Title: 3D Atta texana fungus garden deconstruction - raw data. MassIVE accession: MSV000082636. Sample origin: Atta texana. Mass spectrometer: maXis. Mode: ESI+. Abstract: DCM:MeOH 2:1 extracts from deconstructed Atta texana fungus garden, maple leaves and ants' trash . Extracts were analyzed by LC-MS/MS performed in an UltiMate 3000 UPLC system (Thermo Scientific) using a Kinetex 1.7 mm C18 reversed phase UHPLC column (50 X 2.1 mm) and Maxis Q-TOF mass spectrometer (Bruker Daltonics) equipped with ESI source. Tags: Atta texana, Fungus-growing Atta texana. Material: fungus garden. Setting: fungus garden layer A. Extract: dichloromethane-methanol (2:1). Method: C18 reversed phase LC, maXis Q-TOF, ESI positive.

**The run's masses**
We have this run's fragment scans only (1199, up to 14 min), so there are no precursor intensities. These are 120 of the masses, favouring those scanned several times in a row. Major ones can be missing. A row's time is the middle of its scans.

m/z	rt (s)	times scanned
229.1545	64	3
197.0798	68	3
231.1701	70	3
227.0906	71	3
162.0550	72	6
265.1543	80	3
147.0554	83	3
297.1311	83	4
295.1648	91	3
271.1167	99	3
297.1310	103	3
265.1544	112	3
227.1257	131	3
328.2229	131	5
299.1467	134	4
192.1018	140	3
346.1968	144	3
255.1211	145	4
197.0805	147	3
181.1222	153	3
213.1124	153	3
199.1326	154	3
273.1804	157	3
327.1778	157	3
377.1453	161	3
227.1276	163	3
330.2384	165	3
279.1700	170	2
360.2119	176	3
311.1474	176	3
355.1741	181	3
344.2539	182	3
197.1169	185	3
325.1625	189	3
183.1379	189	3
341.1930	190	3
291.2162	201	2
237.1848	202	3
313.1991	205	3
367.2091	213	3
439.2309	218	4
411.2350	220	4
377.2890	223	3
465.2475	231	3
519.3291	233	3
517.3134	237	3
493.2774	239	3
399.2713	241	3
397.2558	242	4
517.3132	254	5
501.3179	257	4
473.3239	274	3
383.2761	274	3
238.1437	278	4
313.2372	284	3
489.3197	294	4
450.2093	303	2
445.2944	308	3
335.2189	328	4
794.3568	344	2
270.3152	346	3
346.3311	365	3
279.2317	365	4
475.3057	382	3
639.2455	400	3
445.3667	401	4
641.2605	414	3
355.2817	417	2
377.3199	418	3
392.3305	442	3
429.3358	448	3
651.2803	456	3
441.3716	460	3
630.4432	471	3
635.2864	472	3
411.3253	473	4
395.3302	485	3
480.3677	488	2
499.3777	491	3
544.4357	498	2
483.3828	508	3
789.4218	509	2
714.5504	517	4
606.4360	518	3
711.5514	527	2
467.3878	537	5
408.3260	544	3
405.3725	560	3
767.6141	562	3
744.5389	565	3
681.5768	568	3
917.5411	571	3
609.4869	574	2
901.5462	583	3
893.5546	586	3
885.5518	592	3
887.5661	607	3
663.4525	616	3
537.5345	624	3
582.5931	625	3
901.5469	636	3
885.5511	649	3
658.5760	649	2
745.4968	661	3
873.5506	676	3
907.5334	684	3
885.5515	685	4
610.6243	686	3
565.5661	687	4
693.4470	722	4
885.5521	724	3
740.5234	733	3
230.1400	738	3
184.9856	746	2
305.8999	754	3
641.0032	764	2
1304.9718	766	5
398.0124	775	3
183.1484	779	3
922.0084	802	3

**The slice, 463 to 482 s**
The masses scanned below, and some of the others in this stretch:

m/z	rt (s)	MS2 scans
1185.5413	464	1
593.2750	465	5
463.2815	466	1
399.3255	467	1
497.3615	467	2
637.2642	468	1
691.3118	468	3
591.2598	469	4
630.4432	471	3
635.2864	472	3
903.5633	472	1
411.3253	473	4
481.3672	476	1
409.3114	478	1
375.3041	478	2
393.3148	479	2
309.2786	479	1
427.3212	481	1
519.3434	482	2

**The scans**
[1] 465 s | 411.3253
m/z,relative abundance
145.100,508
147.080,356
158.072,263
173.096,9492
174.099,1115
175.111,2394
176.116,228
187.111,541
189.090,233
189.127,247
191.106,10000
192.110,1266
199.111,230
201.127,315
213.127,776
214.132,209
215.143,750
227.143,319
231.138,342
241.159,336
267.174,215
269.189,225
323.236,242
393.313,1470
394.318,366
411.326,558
Ion formula C28H43O2+; adduct and structure open. Likely class: Steroids and steroid derivatives.
Peak formulas, by exact mass:
173.096 C12H13O+
175.111 C12H15O+
187.111 C13H15O+
191.106 C12H15O2+
213.127 C15H17O+ (loss of C13H26O)
215.143 C15H19O+ (loss of C13H24O)
393.313 C28H41O+ (loss of H2O)
411.326 C28H43O2+ (precursor)

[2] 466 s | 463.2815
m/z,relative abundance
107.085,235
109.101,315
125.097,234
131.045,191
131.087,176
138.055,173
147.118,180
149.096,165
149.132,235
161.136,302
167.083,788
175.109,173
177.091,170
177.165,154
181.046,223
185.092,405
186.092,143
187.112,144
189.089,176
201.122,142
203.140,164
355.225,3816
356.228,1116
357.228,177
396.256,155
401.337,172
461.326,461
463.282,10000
Likely formula C28H40O4 ([M+Na]+, ion C28H40NaO4+). Likely class: Prenol lipids.
Peak formulas, by exact mass:
107.085 C8H11+
109.101 C8H13+
125.097 C8H13O+
149.096 C10H13O+
149.132 C11H17+
175.109 C10H16NaO+
177.091 C11H13O2+
177.165 C13H21+
181.046 C7H10NaO4+
203.140 C12H20NaO+
355.225 C21H32NaO3+ (loss of C7H8O)
463.282 C28H40NaO4+ (precursor)
Candidates for C28H40O4 [M+Na]+, with the chance of each:
Jiangxienone, CC(C)C(C)C=CC(C)C1CCC2C(=CC(=O)OC3(C)CCC=CC3=O)C(=O)CCC21C: 0.38
CC(C)C(C)CCC(C)C1C=CC2C(=CC(=O)OC3(C)CCC=CC3=O)C(=O)CCC21C (in silico): 0.07
something else: 0.55

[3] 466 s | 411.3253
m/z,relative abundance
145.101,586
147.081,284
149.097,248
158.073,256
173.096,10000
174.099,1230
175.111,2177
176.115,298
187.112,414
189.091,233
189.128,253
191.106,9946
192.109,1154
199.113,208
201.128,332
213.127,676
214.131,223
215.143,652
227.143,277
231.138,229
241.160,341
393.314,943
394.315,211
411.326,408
Likely formula C28H42O2 ([M+H]+, ion C28H43O2+).
Peak formulas, by exact mass:
173.096 C12H13O+
175.111 C12H15O+
187.112 C13H15O+
191.106 C12H15O2+
213.127 C15H17O+ (loss of C13H26O)
215.143 C15H19O+ (loss of C13H24O)
393.314 C28H41O+ (loss of H2O)
411.326 C28H43O2+ (precursor)
Candidates, with the chance of each:
C=C(CCC(C)C1CCC2C3=C(CCC21C)C1(C)CCC(O)CC1=CC3=O)C(C)C as [M+H]+ (in silico): 0.18
Ergosterol peroxide, CC(C)C(C)C=CC(C)C1CCC2C1(C)CCC1C23C=CC2(CC(O)CCC12C)OO3 as [M+H-H2O]+: 0.13
something else: 0.69

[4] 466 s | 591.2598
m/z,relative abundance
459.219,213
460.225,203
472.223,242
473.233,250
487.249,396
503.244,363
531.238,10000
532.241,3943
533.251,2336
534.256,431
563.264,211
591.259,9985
Likely formula C35H34N4O5 ([M+H]+, ion C35H35N4O5+). This scan alone may not settle the call.
Peak formulas, by exact mass:
531.238 C33H31N4O3+ (loss of C2H4O2)
591.259 C35H35N4O5+ (precursor)

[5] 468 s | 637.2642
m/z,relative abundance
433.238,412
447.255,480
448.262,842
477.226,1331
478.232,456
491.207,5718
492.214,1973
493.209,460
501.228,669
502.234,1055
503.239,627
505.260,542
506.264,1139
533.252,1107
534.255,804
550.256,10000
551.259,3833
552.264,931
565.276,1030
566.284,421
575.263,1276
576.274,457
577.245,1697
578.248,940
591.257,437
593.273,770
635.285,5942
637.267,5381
Neutral losses: C2H4O2 to 577.245, C6H10O4 to 491.207. Formula: undetermined. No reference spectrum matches.

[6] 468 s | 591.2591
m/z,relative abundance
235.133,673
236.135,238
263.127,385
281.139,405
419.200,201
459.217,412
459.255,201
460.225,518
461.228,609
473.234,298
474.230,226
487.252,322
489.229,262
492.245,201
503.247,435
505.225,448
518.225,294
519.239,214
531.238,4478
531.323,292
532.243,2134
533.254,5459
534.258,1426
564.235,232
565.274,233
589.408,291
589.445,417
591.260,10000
Likely formula C35H34N4O5 ([M+H]+, ion C35H35N4O5+). This scan alone may not settle the call.
Peak formulas, by exact mass:
235.133 C14H19O3+
263.127 C15H19O4+
473.234 C31H29N4O+ (loss of C4H6O4)
489.229 C31H29N4O2+ (loss of C4H6O3)
505.225 C31H29N4O3+ (loss of C4H6O2)
531.238 C33H31N4O3+ (loss of C2H4O2)
533.254 C33H33N4O3+ (loss of C2H2O2)
591.260 C35H35N4O5+ (precursor)

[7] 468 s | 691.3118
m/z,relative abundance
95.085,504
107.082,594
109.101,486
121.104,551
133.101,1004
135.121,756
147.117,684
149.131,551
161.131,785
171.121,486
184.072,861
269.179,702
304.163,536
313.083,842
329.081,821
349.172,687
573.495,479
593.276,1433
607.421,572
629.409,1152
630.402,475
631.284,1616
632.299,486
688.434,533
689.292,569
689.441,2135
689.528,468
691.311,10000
Low-mass fragments fit 147.117 C11H15+, 109.101 C8H13+, 95.085 C7H11+. Formula: undetermined. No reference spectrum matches.

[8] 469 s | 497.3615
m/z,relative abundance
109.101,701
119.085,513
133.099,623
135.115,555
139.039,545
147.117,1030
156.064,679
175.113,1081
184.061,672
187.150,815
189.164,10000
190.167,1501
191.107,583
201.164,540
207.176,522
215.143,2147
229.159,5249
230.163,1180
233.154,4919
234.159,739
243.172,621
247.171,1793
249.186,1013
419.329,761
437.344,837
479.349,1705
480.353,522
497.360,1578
Ion formula C32H49O4+; adduct and structure open.
Peak formulas, by exact mass:
109.101 C8H13+
119.085 C9H11+
139.039 C7H7O3+
147.117 C11H15+
189.164 C14H21+
191.107 C12H15O2+
201.164 C15H21+
215.143 C15H19O+
229.159 C16H21O+
233.154 C15H21O2+
419.329 C30H43O+ (loss of C2H6O3)
479.349 C32H47O3+ (loss of H2O)
497.360 C32H49O4+ (precursor)

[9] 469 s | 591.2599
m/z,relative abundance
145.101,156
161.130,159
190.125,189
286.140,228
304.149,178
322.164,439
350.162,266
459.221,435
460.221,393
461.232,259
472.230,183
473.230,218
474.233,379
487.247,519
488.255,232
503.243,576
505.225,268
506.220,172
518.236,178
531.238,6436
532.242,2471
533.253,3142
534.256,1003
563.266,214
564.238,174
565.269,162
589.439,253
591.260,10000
Likely formula C35H34N4O5 ([M+H]+, ion C35H35N4O5+). This scan alone may not settle the call.
Peak formulas, by exact mass:
322.164 C17H24NO5+
460.221 C27H30N3O4+ (loss of C8H5NO)
503.243 C32H31N4O2+ (loss of C3H4O3)
505.225 C31H29N4O3+ (loss of C4H6O2)
531.238 C33H31N4O3+ (loss of C2H4O2)
533.253 C33H33N4O3+ (loss of C2H2O2)
591.260 C35H35N4O5+ (precursor)

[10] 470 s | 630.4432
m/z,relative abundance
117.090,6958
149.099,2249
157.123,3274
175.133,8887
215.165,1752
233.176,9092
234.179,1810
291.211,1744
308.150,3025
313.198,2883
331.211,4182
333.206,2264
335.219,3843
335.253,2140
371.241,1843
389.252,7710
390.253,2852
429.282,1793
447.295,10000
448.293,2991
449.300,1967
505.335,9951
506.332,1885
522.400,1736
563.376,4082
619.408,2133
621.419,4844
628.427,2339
Low-mass fragments fit 157.123 C9H17O2+. Formula: undetermined. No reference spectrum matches.

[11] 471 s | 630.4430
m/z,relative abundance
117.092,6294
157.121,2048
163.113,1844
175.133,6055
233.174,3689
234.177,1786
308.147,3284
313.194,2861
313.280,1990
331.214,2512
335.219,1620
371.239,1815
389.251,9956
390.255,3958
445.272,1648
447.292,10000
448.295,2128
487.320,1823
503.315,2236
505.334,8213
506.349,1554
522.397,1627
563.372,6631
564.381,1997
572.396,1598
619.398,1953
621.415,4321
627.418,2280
Low-mass fragments fit 117.092 C6H13O2+. Formula: undetermined. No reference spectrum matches.

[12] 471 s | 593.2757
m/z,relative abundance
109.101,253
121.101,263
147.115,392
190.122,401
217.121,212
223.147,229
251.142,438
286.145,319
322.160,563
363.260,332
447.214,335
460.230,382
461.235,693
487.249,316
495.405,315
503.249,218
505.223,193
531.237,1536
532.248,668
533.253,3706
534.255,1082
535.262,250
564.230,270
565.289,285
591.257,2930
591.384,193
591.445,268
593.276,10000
Best ion formula, uncertain: C35H37N4O5+.
Peak formulas, by exact mass:
109.101 C8H13+
190.122 C12H16NO+
217.121 C14H17O2+
223.147 C17H19+
251.142 C18H19O+
322.160 C24H20N+
505.223 C31H29N4O3+ (loss of C4H8O2)
531.237 C33H31N4O3+ (loss of C2H6O2)
533.253 C33H33N4O3+ (loss of C2H4O2)
593.276 C35H37N4O5+ (precursor)

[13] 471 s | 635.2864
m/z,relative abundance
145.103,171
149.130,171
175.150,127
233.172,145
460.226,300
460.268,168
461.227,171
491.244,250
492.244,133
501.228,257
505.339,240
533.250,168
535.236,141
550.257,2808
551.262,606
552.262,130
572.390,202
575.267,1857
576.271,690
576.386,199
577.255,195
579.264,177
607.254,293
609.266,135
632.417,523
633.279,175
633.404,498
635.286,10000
Best ion formula, uncertain: C37H39N4O6+. This scan alone may not settle the call.
Peak formulas, by exact mass:
460.226 C32H30NO2+ (loss of C5H9N3O4)
492.244 C35H30N3+
535.236 C32H31N4O4+ (loss of C5H8O2)
550.257 C35H36NO5+ (loss of C2H3N3O)
575.267 C35H35N4O4+ (loss of C2H4O2)
607.254 C35H35N4O6+ (loss of C2H4)
635.286 C37H39N4O6+ (precursor)

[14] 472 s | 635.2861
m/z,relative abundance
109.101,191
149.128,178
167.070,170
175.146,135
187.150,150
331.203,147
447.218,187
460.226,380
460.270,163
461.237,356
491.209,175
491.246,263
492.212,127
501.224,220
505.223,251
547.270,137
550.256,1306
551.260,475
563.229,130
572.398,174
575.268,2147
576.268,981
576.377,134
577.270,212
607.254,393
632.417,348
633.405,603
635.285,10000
Best ion formula, uncertain: C37H39N4O6+. This scan alone may not settle the call.
Peak formulas, by exact mass:
109.101 C8H13+
149.128 C6H17N2O2+
167.070 C9H11O3+
460.226 C32H30NO2+ (loss of C5H9N3O4)
492.212 C27H30N3O6+ (loss of C10H9N)
501.224 C29H31N3O5+•
505.223 C31H29N4O3+ (loss of C6H10O3)
547.270 C34H35N4O3+ (loss of C3H4O3)
550.256 C35H36NO5+ (loss of C2H3N3O)
563.229 C33H31N4O5+ (loss of C4H8O)
575.268 C35H35N4O4+ (loss of C2H4O2)
607.254 C35H35N4O6+ (loss of C2H4)
635.285 C37H39N4O6+ (precursor)

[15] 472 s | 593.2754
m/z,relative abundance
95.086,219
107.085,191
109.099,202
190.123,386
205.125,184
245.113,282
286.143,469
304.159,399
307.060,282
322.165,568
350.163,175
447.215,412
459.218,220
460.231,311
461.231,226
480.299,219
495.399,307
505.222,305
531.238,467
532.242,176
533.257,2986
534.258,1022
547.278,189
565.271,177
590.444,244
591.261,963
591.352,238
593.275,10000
Best ion formula, uncertain: C35H37N4O5+.

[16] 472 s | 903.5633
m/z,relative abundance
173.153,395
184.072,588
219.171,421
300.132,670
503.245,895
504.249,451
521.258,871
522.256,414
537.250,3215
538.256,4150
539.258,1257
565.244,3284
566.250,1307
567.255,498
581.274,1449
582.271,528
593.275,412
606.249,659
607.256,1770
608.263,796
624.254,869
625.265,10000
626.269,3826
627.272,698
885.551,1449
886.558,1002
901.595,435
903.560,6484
Best ion formula, uncertain: C55H75N4O7+. This scan alone may not settle the call.
Peak formulas, by exact mass:
504.249 C29H34N3O5+
537.250 C32H33N4O4+
565.244 C33H33N4O5+
581.274 C34H37N4O5+
593.275 C35H37N4O5+
606.249 C37H36NO7+
607.256 C35H35N4O6+
608.263 C37H38NO7+
625.265 C35H37N4O7+
885.551 C55H73N4O6+ (loss of H2O)
886.558 C55H74N4O6+•
903.560 C55H75N4O7+ (precursor)
Candidates for C55H74N4O7 [M+H]+, with the chance of each:
C=Cc1c(C)c2cc3nc(c4c5nc(cc6[nH]c(cc1[nH]2)c(C)c6CC)C(C)=C5C(=O)OC4(O)C(=O)OC)C(CCC(=O)OCC=C(C)CCCC(C)CCCC(C)CCCC(C)C)C3C: 0.10
C=Cc1c(C)c2cc3nc(c4c5nc(cc6[nH]c(cc1[nH]2)c(C)c6CC)C(C)=C5C1(O)OOC41C(=O)OC)C(CCC(=O)OCC=C(C)CCCC(C)CCCC(C)CCCC(C)C)C3C: 0.05
something else: 0.85

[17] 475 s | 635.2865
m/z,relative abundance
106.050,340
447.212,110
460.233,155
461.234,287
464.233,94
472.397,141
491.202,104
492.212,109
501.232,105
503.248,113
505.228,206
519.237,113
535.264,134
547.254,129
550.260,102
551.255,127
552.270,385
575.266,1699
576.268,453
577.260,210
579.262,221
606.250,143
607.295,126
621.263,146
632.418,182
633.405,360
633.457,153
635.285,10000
Best ion formula, uncertain: C37H39N4O6+. This scan alone may not settle the call.
Peak formulas, by exact mass:
106.050 C3H8NO3+
447.212 C35H27+
464.233 C30H30N3O2+ (loss of C7H9NO4)
492.212 C27H30N3O6+ (loss of C10H9N)
505.228 C36H29N2O+
519.237 C32H31N4O3+ (loss of C5H8O3)
547.254 C30H35N4O6+ (loss of C7H4)
550.260 C35H36NO5+ (loss of C2H3N3O)
551.255 C34H35N2O5+ (loss of C3H4N2O)
552.270 C33H36N4O4+•
575.266 C35H35N4O4+ (loss of C2H4O2)
579.262 C34H35N4O5+ (loss of C3H4O)
635.285 C37H39N4O6+ (precursor)

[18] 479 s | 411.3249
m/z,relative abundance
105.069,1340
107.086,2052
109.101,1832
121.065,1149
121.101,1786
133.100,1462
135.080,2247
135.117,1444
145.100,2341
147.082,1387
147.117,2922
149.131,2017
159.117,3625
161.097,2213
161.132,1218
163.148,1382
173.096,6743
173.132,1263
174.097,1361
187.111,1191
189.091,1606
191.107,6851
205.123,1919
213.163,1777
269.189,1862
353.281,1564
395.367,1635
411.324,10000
Ion formula C28H43O2+; adduct and structure open. This scan alone may not settle the call.
Peak formulas, by exact mass:
105.069 C8H9+
107.086 C8H11+
109.101 C8H13+
121.065 C8H9O+
135.080 C9H11O+
135.117 C10H15+
147.117 C11H15+
159.117 C12H15+
161.097 C11H13O+
161.132 C12H17+
163.148 C12H19+
173.096 C12H13O+
173.132 C13H17+
189.091 C12H13O2+
191.107 C12H15O2+
205.123 C13H17O2+
213.163 C16H21+ (loss of C12H22O2)
269.189 C19H25O+ (loss of C9H18O)
411.324 C28H43O2+ (precursor)

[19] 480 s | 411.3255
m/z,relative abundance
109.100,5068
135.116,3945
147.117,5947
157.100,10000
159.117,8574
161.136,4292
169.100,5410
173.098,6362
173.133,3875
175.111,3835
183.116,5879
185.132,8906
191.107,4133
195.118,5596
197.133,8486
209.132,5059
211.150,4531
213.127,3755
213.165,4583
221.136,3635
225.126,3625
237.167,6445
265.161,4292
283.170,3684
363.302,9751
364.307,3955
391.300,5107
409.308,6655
Best ion formula, uncertain: C28H43O2+. Likely class: Steroids and steroid derivatives.
Peak formulas, by exact mass:
109.100 C8H13+
147.117 C11H15+
157.100 C12H13+
159.117 C12H15+
169.100 C13H13+
173.133 C13H17+
175.111 C12H15O+
183.116 C14H15+
185.132 C14H17+
191.107 C12H15O2+
197.133 C15H17+
209.132 C16H17+
213.127 C15H17O+ (loss of C13H26O)
225.126 C16H17O+ (loss of C12H26O)
283.170 C19H23O2+ (loss of C9H20)

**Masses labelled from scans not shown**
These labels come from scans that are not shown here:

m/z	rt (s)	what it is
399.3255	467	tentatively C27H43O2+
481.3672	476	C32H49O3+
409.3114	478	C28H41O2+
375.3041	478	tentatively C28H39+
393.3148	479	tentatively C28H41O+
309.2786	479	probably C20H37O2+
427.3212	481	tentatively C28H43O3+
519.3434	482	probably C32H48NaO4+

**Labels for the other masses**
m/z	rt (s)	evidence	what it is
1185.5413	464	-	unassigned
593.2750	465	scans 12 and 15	tentatively C35H37N4O5+
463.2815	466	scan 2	probably C28H40O4 [M+Na]+
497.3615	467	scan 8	C32H49O4+
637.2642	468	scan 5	unassigned
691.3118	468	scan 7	unassigned
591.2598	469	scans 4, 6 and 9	probably C35H34N4O5 [M+H]+
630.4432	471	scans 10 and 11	unassigned
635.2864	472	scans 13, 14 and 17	tentatively C37H39N4O6+
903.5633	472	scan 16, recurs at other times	tentatively C55H75N4O7+ (perhaps background, or a peak's tail)
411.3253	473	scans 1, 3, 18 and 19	probably C28H42O2 [M+H]+